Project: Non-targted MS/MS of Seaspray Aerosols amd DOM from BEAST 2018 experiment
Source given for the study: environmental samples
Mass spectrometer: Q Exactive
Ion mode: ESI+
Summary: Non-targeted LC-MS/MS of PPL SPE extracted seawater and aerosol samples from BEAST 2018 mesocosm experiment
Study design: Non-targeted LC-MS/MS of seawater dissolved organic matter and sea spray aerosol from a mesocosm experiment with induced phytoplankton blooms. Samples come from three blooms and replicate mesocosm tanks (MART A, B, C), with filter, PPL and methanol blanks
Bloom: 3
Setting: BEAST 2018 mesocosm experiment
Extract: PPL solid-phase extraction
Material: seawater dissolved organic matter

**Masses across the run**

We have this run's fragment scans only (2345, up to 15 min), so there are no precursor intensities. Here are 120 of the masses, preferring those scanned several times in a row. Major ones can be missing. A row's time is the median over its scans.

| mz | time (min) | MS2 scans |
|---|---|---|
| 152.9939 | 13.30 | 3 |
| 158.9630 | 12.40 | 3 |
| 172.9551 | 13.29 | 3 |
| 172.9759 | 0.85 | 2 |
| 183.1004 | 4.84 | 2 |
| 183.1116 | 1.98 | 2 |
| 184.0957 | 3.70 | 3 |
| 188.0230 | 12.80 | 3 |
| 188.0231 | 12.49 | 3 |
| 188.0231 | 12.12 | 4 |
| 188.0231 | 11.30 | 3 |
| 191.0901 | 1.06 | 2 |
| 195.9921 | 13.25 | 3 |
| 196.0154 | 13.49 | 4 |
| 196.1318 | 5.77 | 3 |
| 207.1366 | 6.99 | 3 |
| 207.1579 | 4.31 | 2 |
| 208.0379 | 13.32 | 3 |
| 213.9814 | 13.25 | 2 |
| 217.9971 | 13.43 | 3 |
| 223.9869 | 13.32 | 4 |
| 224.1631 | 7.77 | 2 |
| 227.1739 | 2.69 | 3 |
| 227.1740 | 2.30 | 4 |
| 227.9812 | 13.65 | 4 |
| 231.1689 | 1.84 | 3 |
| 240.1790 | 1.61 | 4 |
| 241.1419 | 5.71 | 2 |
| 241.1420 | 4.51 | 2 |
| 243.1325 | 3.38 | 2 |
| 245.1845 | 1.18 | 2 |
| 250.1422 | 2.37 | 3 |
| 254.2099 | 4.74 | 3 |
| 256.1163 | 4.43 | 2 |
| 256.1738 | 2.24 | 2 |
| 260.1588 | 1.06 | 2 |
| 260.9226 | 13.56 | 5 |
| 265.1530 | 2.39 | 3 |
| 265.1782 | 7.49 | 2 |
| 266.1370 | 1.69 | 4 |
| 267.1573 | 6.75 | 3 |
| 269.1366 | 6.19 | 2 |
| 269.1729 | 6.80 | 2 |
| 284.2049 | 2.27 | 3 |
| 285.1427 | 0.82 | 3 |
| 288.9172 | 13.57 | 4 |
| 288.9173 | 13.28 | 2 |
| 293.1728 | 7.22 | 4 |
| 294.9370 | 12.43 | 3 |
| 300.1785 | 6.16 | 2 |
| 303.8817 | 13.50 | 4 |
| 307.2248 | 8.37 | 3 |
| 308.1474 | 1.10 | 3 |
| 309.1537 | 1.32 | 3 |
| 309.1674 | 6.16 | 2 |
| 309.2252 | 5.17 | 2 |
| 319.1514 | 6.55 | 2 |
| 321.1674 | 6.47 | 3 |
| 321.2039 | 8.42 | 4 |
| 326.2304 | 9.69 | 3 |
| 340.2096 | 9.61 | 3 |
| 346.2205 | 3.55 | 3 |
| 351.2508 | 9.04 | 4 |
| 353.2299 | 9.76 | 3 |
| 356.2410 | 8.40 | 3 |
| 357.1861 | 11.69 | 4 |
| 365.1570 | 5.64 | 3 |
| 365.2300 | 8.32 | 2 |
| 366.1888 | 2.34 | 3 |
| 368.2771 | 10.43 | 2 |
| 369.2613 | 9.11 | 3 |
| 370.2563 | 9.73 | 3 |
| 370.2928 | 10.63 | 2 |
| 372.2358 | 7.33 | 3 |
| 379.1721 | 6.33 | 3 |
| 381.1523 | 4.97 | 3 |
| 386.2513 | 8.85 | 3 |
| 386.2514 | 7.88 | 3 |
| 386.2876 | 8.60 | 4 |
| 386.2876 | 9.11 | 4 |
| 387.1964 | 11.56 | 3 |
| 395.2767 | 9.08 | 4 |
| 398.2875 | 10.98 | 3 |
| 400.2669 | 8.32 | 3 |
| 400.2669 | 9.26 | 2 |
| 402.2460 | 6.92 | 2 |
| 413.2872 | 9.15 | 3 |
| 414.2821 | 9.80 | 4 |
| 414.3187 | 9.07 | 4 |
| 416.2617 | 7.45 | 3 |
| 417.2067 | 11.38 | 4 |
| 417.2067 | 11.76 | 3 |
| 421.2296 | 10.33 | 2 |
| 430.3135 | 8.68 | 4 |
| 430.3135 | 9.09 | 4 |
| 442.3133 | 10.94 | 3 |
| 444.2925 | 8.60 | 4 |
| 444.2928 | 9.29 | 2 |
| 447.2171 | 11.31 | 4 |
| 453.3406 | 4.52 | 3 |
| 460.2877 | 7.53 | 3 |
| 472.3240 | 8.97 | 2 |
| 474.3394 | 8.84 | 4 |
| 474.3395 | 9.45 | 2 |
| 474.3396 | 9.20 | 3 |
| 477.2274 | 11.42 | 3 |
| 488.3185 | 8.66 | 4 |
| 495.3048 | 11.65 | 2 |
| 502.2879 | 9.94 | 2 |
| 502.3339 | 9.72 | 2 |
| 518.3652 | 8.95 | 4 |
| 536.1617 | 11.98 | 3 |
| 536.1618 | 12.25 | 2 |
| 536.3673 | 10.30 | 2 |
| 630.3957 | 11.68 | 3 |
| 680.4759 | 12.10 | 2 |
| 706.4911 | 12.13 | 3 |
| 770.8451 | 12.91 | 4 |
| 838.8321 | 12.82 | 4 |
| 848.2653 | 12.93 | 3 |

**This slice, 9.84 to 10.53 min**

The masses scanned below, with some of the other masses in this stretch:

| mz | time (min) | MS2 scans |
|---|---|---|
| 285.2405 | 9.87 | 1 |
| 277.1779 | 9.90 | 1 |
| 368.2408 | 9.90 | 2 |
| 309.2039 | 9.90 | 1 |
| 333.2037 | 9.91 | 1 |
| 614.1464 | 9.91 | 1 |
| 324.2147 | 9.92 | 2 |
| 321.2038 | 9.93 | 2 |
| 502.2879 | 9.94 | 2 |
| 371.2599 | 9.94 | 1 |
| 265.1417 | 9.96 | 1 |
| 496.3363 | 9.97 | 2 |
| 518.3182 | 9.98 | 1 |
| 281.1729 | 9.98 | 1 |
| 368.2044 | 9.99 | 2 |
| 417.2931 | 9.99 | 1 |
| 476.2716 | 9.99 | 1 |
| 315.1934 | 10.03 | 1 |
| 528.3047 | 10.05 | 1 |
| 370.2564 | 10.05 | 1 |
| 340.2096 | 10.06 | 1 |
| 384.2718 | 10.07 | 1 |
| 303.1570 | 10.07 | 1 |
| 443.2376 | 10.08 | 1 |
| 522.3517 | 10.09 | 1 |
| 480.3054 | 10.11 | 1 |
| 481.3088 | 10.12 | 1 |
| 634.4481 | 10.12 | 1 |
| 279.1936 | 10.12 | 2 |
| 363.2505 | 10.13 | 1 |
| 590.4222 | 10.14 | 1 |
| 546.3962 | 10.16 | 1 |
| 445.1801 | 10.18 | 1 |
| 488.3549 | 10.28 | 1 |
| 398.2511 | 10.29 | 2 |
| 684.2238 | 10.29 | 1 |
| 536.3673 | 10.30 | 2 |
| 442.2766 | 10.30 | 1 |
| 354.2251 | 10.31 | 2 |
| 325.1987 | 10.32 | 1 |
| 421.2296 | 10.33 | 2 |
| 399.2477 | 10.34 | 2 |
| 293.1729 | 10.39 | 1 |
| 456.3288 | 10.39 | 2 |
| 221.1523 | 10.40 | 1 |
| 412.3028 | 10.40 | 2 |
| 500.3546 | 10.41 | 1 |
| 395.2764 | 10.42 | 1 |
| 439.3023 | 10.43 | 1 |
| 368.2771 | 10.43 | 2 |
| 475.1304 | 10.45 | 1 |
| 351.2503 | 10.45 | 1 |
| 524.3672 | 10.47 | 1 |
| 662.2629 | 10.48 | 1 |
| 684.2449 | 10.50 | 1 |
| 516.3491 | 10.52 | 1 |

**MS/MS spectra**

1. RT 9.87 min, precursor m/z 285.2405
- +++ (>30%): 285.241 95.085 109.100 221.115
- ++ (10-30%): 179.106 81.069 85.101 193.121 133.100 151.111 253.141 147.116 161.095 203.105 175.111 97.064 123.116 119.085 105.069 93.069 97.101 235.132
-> Composition C17H33O3+; not identified further.
Annotated peaks:
- m/z 81.069 C6H9+
- m/z 85.101 C6H13+
- m/z 93.069 C7H9+
- m/z 95.085 C7H11+
- m/z 97.064 C6H9O+
- m/z 97.101 C7H13+
- m/z 105.069 C8H9+
- m/z 109.100 C8H13+
- m/z 119.085 C9H11+
- m/z 123.116 C9H15+
- m/z 133.100 C10H13+
- m/z 147.116 C11H15+
- m/z 151.111 C10H15O+
- m/z 285.241 precursor

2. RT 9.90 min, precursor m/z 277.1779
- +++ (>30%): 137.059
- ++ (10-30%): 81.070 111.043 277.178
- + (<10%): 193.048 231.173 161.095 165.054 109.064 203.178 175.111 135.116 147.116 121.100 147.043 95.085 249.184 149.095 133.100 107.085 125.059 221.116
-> Composition C17H25O3+; not identified further.
Annotated peaks:
- m/z 81.070 C6H9+
- m/z 95.085 C7H11+
- m/z 109.064 C7H9O+
- m/z 111.043 C6H7O2+
- m/z 121.100 C9H13+
- m/z 135.116 C10H15+
- m/z 137.059 C8H9O2+
- m/z 147.043 C9H7O2+
- m/z 147.116 C11H15+
- m/z 149.095 C10H13O+
- m/z 161.095 C11H13O+
- m/z 165.054 C9H9O3+
- m/z 175.111 C12H15O+
- m/z 203.178 C15H23+ (C2H2O3 lost)
- m/z 231.173 C16H23O+ (CH2O2 lost)
- m/z 249.184 C16H25O2+ (CO lost)
- m/z 277.178 precursor

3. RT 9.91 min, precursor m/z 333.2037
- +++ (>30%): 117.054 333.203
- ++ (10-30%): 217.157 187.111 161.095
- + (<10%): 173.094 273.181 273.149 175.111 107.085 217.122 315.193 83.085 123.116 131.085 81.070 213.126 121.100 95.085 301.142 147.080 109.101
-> Composition C20H29O4+; not identified further.
Annotated peaks:
- m/z 81.070 C6H9+
- m/z 83.085 C6H11+
- m/z 95.085 C7H11+
- m/z 107.085 C8H11+
- m/z 109.101 C8H13+
- m/z 117.054 C5H9O3+
- m/z 121.100 C9H13+
- m/z 123.116 C9H15+
- m/z 131.085 C10H11+
- m/z 147.080 C10H11O+
- m/z 161.095 C11H13O+
- m/z 173.094 C12H13O+
- m/z 175.111 C12H15O+
- m/z 187.111 C13H15O+
- m/z 213.126 C15H17O+
- m/z 217.157 C15H21O+
- m/z 315.193 C20H27O3+ (H2O lost)
- m/z 333.203 precursor

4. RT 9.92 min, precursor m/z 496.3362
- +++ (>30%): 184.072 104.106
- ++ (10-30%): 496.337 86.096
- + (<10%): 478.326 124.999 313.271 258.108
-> Level 3: LPC 16:0 | C24H50NO7P | [M+H]+.
Annotated peaks:
- m/z 86.096 C5H12N+
- m/z 104.106 C5H14NO+
- m/z 124.999 C2H6O4P+
- m/z 184.072 C5H15NO4P+
- m/z 478.326 C24H49NO6P+ (H2O lost)
- m/z 496.337 precursor

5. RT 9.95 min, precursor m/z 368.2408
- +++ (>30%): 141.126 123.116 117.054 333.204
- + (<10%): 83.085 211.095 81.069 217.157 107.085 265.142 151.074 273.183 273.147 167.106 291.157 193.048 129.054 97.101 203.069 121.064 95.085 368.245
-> Likely formula C20H30O5 ([M+NH4]+, ion C20H34NO5+).
Annotated peaks:
- m/z 81.069 C6H9+
- m/z 83.085 C6H11+
- m/z 107.085 C8H11+
- m/z 117.054 C5H9O3+
- m/z 123.116 C9H15+
- m/z 141.126 C9H17O+
- m/z 211.095 C11H15O4+
- m/z 217.157 C15H21O+
- m/z 333.204 C20H29O4+ (H2O + NH3 lost)
- m/z 368.245 precursor

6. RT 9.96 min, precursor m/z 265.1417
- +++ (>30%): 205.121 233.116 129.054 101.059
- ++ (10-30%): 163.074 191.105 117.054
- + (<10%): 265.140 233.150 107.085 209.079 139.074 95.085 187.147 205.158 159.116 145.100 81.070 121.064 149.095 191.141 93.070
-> Composition C15H21O4+; not identified further.
Annotated peaks:
- m/z 101.059 C5H9O2+
- m/z 107.085 C8H11+
- m/z 117.054 C5H9O3+
- m/z 129.054 C6H9O3+
- m/z 163.074 C10H11O2+
- m/z 191.105 C12H15O2+ (C3H6O2 lost)
- m/z 205.121 C13H17O2+ (C2H4O2 lost)
- m/z 233.116 C14H17O3+ (CH4O lost)
- m/z 265.140 precursor

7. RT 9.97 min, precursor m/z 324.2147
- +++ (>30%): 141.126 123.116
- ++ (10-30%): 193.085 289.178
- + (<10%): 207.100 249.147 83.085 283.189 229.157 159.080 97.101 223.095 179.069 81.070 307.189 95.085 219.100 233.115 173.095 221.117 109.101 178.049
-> Composition C18H30NO4+; not identified further. Likely class: Benzene and substituted derivatives.
Annotated peaks:
- m/z 83.085 C6H11+
- m/z 97.101 C7H13+
- m/z 123.116 C9H15+
- m/z 141.126 C9H17O+
- m/z 159.080 C11H11O+
- m/z 193.085 C11H13O3+
- m/z 207.100 C12H15O3+
- m/z 223.095 C12H15O4+
- m/z 229.157 C16H21O+
- m/z 249.147 C15H21O3+ (C3H9NO lost)
- m/z 283.189 C16H27O4+ (C2H3N lost)
- m/z 289.178 C18H25O3+ (H2O + NH3 lost)

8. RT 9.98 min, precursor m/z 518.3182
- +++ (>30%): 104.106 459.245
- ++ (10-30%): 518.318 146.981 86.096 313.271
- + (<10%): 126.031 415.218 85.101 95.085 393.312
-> Elutes with scan 4, and together they fit one molecule, C24H50NO7P, as [M+H]+ there and [M+Na]+ here. C24H50NO7P, seen as [M+Na]+: LPC 16:0. Belongs to lysophosphatidylcholine.
Annotated peaks:
- m/z 85.101 C6H13+
- m/z 86.096 C5H12N+
- m/z 95.085 C7H11+
- m/z 104.106 C5H14NO+
- m/z 146.981 C2H5NaO4P+
- m/z 313.271 C19H37O3+
- m/z 415.218 C19H37NaO6P+
- m/z 459.245 C21H41NaO7P+ (C3H9N lost)
- m/z 518.318 precursor

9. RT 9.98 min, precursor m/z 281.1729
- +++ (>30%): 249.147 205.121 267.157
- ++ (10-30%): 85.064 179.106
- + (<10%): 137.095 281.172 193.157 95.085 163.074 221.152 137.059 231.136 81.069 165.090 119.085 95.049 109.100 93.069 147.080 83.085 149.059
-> Likely formula C16H24O4 ([M+H]+, ion C16H25O4+).
Annotated peaks:
- m/z 85.064 C5H9O+
- m/z 95.085 C7H11+
- m/z 137.059 C8H9O2+
- m/z 137.095 C9H13O+
- m/z 163.074 C10H11O2+
- m/z 179.106 C11H15O2+
- m/z 193.157 C13H21O+ (C3H4O3 lost)
- m/z 205.121 C13H17O2+ (C3H8O2 lost)
- m/z 221.152 C14H21O2+ (C2H4O2 lost)
- m/z 249.147 C15H21O3+ (CH4O lost)
- m/z 267.157 C15H23O4+ (CH2 lost)
- m/z 281.172 precursor

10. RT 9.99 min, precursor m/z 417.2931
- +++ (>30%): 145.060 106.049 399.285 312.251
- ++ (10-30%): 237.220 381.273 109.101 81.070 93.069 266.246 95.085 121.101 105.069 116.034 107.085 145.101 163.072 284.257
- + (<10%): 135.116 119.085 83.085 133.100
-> Likely formula C21H40N2O6 ([M+H]+, ion C21H41N2O6+). Likely class: Carboxylic acids and derivatives.
Annotated peaks:
- m/z 81.070 C6H9+
- m/z 83.085 C6H11+
- m/z 93.069 C7H9+
- m/z 95.085 C7H11+
- m/z 105.069 C8H9+
- m/z 106.049 C3H8NO3+
- m/z 107.085 C8H11+
- m/z 109.101 C8H13+
- m/z 116.034 C4H6NO3+
- m/z 119.085 C9H11+
- m/z 121.101 C9H13+
- m/z 133.100 C10H13+
- m/z 135.116 C10H15+
- m/z 145.060 C5H9N2O3+
- m/z 145.101 C11H13+
- m/z 237.220 C16H29O+
- m/z 266.246 C17H32NO+
- m/z 284.257 C17H34NO2+
- m/z 312.251 C18H34NO3+
- m/z 381.273 C21H37N2O4+ (2 H2O lost)
Chance of each structure for C21H40N2O6 [M+H]+:
- CCCCCCCCCCCCCC(O)CC(=O)NCC(=O)NC(CO)C(=O)O (in silico), p=0.12
- CC(C)CCCCCCCCCCC(O)CC(=O)NCC(=O)NC(CO)C(=O)O (in silico), p=0.06
- other, p=0.82

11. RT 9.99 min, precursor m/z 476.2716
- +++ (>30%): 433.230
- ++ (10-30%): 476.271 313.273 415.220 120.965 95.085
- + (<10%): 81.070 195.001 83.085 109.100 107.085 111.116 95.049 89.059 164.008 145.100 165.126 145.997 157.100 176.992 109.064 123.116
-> [M+Na]+ of C21H44NO7P. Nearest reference: LPE 16:0; the fit is partial. (lysophosphatidylethanolamine).
Annotated peaks:
- m/z 81.070 C6H9+
- m/z 83.085 C6H11+
- m/z 95.085 C7H11+
- m/z 109.100 C8H13+
- m/z 123.116 C9H15+
- m/z 145.997 C2H6NNaO3P+
- m/z 164.008 C2H8NNaO4P+
- m/z 176.992 C3H7NaO5P+
- m/z 195.001 C3H9NaO6P+
- m/z 313.273 C19H37O3+
- m/z 433.230 C19H39NaO7P+ (C2H5N lost)
- m/z 476.271 precursor

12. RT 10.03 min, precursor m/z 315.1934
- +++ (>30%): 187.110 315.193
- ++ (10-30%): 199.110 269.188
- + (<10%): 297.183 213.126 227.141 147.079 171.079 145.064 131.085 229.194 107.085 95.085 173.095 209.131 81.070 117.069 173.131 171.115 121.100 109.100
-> [M+H]+ of C20H26O3. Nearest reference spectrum 1,4a-dimethyl-9-oxo-7-propan-2-yl-3,4,10,10a-tetrahydro-2H-phenanthrene-1-carboxylic acid, CC(C)c1ccc2c(c1)C(=O)CC1C(C)(C(=O)O)CCCC21C; the fit is partial, so an isomer is as likely. Class: Lipids and lipid-like molecules / Prenol lipids.
Annotated peaks:
- m/z 81.070 C6H9+
- m/z 107.085 C8H11+
- m/z 109.100 C8H13+
- m/z 117.069 C9H9+
- m/z 131.085 C10H11+
- m/z 145.064 C10H9O+
- m/z 147.079 C10H11O+
- m/z 171.079 C12H11O+
- m/z 171.115 C13H15+
- m/z 173.095 C12H13O+
- m/z 173.131 C13H17+
- m/z 187.110 C13H15O+
- m/z 199.110 C14H15O+
- m/z 209.131 C16H17+
- m/z 213.126 C15H17O+
- m/z 227.141 C16H19O+ (C4H8O2 lost)
- m/z 269.188 C19H25O+ (CH2O2 lost)
- m/z 315.193 precursor

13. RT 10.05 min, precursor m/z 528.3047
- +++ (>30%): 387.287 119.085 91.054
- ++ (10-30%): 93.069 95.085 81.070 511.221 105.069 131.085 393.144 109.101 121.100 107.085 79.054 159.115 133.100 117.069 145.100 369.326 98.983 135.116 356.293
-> Lipid: LPE 22:5 (C27H46NO7P, [M+H]+).
Annotated peaks:
- m/z 79.054 C6H7+
- m/z 81.070 C6H9+
- m/z 91.054 C7H7+
- m/z 93.069 C7H9+
- m/z 95.085 C7H11+
- m/z 98.983 H4O4P+
- m/z 105.069 C8H9+
- m/z 107.085 C8H11+
- m/z 109.101 C8H13+
- m/z 117.069 C9H9+
- m/z 119.085 C9H11+
- m/z 121.100 C9H13+
- m/z 131.085 C10H11+
- m/z 133.100 C10H13+
- m/z 135.116 C10H15+
- m/z 145.100 C11H13+
- m/z 159.115 C12H15+
- m/z 356.293 C24H38NO+
- m/z 387.287 C25H39O3+

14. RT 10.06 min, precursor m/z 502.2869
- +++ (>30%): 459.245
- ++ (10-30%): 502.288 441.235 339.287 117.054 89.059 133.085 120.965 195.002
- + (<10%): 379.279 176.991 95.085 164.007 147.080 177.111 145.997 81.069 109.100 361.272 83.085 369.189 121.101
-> Tentative: LPE 18:1 (C23H46NO7P, [M+Na]+). Compound class: lysophosphatidylethanolamine.
Annotated peaks:
- m/z 145.997 C2H6NNaO3P+
- m/z 164.007 C2H8NNaO4P+
- m/z 176.991 C3H7NaO5P+
- m/z 195.002 C3H9NaO6P+
- m/z 339.287 C21H39O3+
- m/z 379.279 C21H40NaO4+
- m/z 441.235 C21H39NaO6P+ (C2H7NO lost)
- m/z 459.245 C21H41NaO7P+ (C2H5N lost)
- m/z 502.288 precursor

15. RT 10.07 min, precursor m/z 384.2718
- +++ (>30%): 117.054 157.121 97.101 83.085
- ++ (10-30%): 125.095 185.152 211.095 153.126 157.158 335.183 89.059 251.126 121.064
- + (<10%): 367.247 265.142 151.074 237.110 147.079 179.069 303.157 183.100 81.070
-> Composition C21H38NO5+; not identified further.
Annotated peaks:
- m/z 81.070 C6H9+
- m/z 83.085 C6H11+
- m/z 97.101 C7H13+
- m/z 117.054 C5H9O3+
- m/z 121.064 C8H9O+
- m/z 125.095 C8H13O+
- m/z 147.079 C10H11O+
- m/z 151.074 C9H11O2+
- m/z 153.126 C10H17O+
- m/z 157.121 C9H17O2+
- m/z 157.158 C10H21O+
- m/z 179.069 C10H11O3+
- m/z 183.100 C10H15O3+
- m/z 185.152 C11H21O2+
- m/z 211.095 C11H15O4+

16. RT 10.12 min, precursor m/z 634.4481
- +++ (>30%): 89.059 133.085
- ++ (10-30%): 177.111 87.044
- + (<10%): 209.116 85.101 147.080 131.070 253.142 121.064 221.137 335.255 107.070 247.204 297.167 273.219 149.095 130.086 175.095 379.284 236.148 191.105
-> C33H60O10, [M+NH4]+: Nonoxynol-9 or an isomer (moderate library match). CCCCCCCCCc1ccc(OCCOCCOCCOCCOCCOCCOCCOCCOCCO)cc1. Class: Benzenoids / Phenol ethers.
Annotated peaks:
- m/z 85.101 C6H13+
- m/z 87.044 C4H7O2+
- m/z 89.059 C4H9O2+
- m/z 107.070 C4H11O3+
- m/z 121.064 C8H9O+
- m/z 131.070 C6H11O3+
- m/z 133.085 C6H13O3+
- m/z 147.080 C10H11O+
- m/z 149.095 C10H13O+
- m/z 175.095 C8H15O4+
- m/z 177.111 C8H17O4+
- m/z 191.105 C12H15O2+
- m/z 209.116 C12H17O3+
- m/z 221.137 C10H21O5+
- m/z 247.204 C17H27O+
- m/z 273.219 C19H29O+
- m/z 335.255 C21H35O3+

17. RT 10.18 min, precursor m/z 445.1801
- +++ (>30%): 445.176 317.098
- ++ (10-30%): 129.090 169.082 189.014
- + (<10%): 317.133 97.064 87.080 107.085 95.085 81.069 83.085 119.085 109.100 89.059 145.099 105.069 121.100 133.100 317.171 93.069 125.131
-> Small ions: 129.090 C7H13O2+, 119.085 C9H11+, 107.085 C8H11+, 97.064 C6H9O+, 95.085 C7H11+, 87.080 C5H11O+, 83.085 C6H11+, 81.069 C6H9+. Ranked ion formulas (unconfirmed): C22H30NaO8+, score 0.19.

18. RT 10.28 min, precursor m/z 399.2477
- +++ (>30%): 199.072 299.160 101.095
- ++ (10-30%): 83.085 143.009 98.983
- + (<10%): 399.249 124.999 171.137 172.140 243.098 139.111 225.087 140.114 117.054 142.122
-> Level 2: Tri(butoxyethyl)phosphate | C18H39O7P | [M+H]+ | CCCCOCCOP(=O)(OCCOCCCC)OCCOCCCC. Class: Organic acids and derivatives > Organic phosphoric acids and derivatives.
Annotated peaks:
- m/z 83.085 C6H11+
- m/z 98.983 H4O4P+
- m/z 101.095 C6H13O+ from *CCOCCCC
- m/z 124.999 C2H6O4P+
- m/z 143.009 C2H8O5P+
- m/z 199.072 C6H16O5P+
- m/z 225.087 C8H18O5P+
- m/z 243.098 C8H20O6P+
- m/z 299.160 C12H28O6P+ from *OP(=O)(OCCOCCCC)OCCOCCCC
- m/z 399.249 precursor

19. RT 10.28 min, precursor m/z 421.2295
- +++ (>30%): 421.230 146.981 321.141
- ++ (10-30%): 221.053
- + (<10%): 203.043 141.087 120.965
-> Appears at about the same time as scan 18, and together they fit one molecule, C18H39O7P, as [M+H]+ there and [M+Na]+ here. That would make the ion C18H39NaO7P+.
Annotated peaks:
- m/z 141.087 C6H14NaO2+
- m/z 146.981 C2H5NaO4P+
- m/z 203.043 C6H13NaO4P+
- m/z 221.053 C6H15NaO5P+
- m/z 321.141 C12H27NaO6P+
- m/z 421.230 precursor
Chance of each structure for C18H39O7P [M+Na]+:
- Tri(butoxyethyl)phosphate, CCCCOCCOP(=O)(OCCOCCCC)OCCOCCCC, p=0.17
- other, p=0.83

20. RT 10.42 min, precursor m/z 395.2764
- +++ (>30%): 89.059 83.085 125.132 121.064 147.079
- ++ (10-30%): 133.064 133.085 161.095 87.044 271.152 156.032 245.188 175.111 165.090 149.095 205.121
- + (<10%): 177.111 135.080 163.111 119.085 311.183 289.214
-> Composition C23H39O5+; not identified further.
Annotated peaks:
- m/z 83.085 C6H11+
- m/z 87.044 C4H7O2+
- m/z 119.085 C9H11+
- m/z 121.064 C8H9O+
- m/z 125.132 C9H17+
- m/z 133.064 C9H9O+
- m/z 135.080 C9H11O+
- m/z 147.079 C10H11O+
- m/z 149.095 C10H13O+
- m/z 161.095 C11H13O+
- m/z 163.111 C11H15O+
- m/z 165.090 C10H13O2+
- m/z 175.111 C12H15O+
- m/z 205.121 C13H17O2+
- m/z 245.188 C17H25O+
- m/z 271.152 C14H23O5+
- m/z 289.214 C19H29O2+
- m/z 311.183 C17H27O5+ (C6H12 lost)

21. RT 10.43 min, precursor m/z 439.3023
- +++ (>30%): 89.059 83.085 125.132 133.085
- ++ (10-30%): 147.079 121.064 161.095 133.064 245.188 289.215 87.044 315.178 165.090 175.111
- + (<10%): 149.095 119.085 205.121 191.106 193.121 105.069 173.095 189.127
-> Composition C25H43O6+; not identified further.
Annotated peaks:
- m/z 83.085 C6H11+
- m/z 87.044 C4H7O2+
- m/z 105.069 C8H9+
- m/z 119.085 C9H11+
- m/z 121.064 C8H9O+
- m/z 125.132 C9H17+
- m/z 133.064 C9H9O+
- m/z 147.079 C10H11O+
- m/z 149.095 C10H13O+
- m/z 161.095 C11H13O+
- m/z 165.090 C10H13O2+
- m/z 173.095 C12H13O+
- m/z 175.111 C12H15O+
- m/z 189.127 C13H17O+
- m/z 191.106 C12H15O2+
- m/z 193.121 C12H17O2+
- m/z 205.121 C13H17O2+
- m/z 245.188 C17H25O+
- m/z 289.215 C19H29O2+
- m/z 315.178 C16H27O6+

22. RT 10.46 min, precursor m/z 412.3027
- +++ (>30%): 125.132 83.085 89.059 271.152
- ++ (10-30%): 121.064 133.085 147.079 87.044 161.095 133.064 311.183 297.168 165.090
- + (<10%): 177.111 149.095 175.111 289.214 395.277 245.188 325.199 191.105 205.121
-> Composition C23H42NO5+; not identified further.
Annotated peaks:
- m/z 83.085 C6H11+
- m/z 87.044 C4H7O2+
- m/z 121.064 C8H9O+
- m/z 125.132 C9H17+
- m/z 133.064 C9H9O+
- m/z 147.079 C10H11O+
- m/z 149.095 C10H13O+
- m/z 161.095 C11H13O+
- m/z 165.090 C10H13O2+
- m/z 175.111 C12H15O+
- m/z 191.105 C12H15O2+
- m/z 205.121 C13H17O2+
- m/z 271.152 C14H23O5+
- m/z 297.168 C16H25O5+
- m/z 311.183 C17H27O5+
- m/z 325.199 C18H29O5+ (C5H13N lost)
- m/z 395.277 C23H39O5+ (NH3 lost)

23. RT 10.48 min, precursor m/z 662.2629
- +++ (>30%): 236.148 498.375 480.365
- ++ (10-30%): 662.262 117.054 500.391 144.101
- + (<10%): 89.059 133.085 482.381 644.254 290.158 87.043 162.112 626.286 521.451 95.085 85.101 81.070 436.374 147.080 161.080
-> Small ions: 144.101 C7H14NO2+, 133.085 C6H13O3+, 117.054 C5H9O3+, 89.059 C4H9O2+.

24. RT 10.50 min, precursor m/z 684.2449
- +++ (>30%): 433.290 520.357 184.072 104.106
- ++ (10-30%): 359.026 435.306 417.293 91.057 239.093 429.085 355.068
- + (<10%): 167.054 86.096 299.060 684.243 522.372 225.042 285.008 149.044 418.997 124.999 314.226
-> Small ions: 104.106 C5H14NO+, 86.096 C5H12N+. Possible markers: 104.106 (choline).

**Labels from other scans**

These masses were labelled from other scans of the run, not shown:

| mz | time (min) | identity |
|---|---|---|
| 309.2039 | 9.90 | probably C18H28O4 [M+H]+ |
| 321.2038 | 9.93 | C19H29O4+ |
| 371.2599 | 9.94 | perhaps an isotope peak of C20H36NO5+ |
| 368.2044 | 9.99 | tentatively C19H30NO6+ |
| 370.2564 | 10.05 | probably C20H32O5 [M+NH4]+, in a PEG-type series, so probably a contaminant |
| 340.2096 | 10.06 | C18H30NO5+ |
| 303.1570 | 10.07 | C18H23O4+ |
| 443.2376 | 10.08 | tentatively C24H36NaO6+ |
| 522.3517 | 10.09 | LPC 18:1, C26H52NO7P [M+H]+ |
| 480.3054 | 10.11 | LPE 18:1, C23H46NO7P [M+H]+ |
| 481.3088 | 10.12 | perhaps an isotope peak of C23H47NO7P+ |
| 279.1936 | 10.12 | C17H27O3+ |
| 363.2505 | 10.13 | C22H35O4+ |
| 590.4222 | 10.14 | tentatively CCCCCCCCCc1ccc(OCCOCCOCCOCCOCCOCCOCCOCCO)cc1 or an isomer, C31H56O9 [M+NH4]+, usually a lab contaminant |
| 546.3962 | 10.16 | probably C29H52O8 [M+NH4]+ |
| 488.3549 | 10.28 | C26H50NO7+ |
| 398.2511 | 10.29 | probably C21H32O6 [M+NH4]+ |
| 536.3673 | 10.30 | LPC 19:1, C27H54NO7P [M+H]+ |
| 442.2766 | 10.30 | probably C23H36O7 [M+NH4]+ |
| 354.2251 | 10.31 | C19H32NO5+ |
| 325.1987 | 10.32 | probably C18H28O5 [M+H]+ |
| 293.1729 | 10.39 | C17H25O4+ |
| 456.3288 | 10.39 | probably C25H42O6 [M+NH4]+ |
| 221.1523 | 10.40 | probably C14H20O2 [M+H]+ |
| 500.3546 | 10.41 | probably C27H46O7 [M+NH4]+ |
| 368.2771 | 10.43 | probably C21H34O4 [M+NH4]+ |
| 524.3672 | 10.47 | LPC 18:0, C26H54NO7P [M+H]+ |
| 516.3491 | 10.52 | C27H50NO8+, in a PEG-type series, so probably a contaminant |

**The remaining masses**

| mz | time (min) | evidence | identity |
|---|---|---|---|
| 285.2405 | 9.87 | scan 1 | C17H33O3+ |
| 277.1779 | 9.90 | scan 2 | C17H25O3+ |
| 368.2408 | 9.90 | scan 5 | probably C20H30O5 [M+NH4]+ |
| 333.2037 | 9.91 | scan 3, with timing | probably [M+H-H2O]+ of the molecule that gives 368.2408 (C20H30O5) |
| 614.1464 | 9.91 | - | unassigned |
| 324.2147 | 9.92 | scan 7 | C18H30NO4+ |
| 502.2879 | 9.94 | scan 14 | tentatively LPE 18:1 or an isomer, C23H46NO7P [M+Na]+ |
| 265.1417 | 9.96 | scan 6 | C15H21O4+ |
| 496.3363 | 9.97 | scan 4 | LPC 16:0, C24H50NO7P [M+H]+ |
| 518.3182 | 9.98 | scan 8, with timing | probably [M+Na]+ of the molecule that gives 496.3363 (LPC 16:0) |
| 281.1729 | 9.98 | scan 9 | probably C16H24O4 [M+H]+ |
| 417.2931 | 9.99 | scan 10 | probably C21H40N2O6 [M+H]+ |
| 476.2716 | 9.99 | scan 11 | tentatively LPE 16:0 or an isomer, C21H44NO7P [M+Na]+ |
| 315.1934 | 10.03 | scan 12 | tentatively 1,4a-dimethyl-9-oxo-7-propan-2-yl-3,4,10,10a-tetrahydro-2H-phenanthrene-1-carboxylic acid or an isomer, C20H26O3 [M+H]+ |
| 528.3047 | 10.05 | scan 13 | LPE 22:5, C27H46NO7P [M+H]+ |
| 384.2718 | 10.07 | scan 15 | C21H38NO5+, in a PEG-type series, so probably a contaminant |
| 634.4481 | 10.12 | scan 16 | tentatively Nonoxynol-9 or an isomer, C33H60O10 [M+NH4]+, usually a lab contaminant |
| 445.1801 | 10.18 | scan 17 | unassigned |
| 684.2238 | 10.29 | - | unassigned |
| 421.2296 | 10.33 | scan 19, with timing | probably [M+Na]+ of the molecule that gives 399.2477 (putatively Tri(butoxyethyl)phosphate), usually a lab contaminant |
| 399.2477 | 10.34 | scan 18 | putatively Tri(butoxyethyl)phosphate, C18H39O7P [M+H]+, usually a lab contaminant |
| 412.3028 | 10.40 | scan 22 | C23H42NO5+ |
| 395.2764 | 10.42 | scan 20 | C23H39O5+ |
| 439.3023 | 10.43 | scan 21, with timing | probably [M+H]+ of the molecule that gives 456.3288 (C25H42O6) |
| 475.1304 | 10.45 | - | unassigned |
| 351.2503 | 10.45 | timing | probably [M+H]+ of the molecule that gives 368.2771 (C21H34O4) |
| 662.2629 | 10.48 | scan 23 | unassigned |
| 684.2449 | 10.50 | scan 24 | unassigned |

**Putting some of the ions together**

- At 9.90 min, 2 masses probably come from one molecule, C20H30O5: 368.2408 [M+NH4]+ and 333.2037 [M+H-H2O]+.
- At 9.97 min, 2 masses probably come from one molecule, LPC 16:0 (C24H50NO7P): 496.3363 [M+H]+ and 518.3182 [M+Na]+.
- At 10.34 min, 2 masses probably come from one molecule, putatively Tri(butoxyethyl)phosphate (C18H39O7P), usually a lab contaminant: 399.2477 [M+H]+ and 421.2296 [M+Na]+.
- At 10.39 min, 2 masses probably come from one molecule, C25H42O6: 456.3288 [M+NH4]+ and 439.3023 [M+H]+.
- At 10.43 min, 2 masses probably come from one molecule, C21H34O4: 368.2771 [M+NH4]+ and 351.2503 [M+H]+.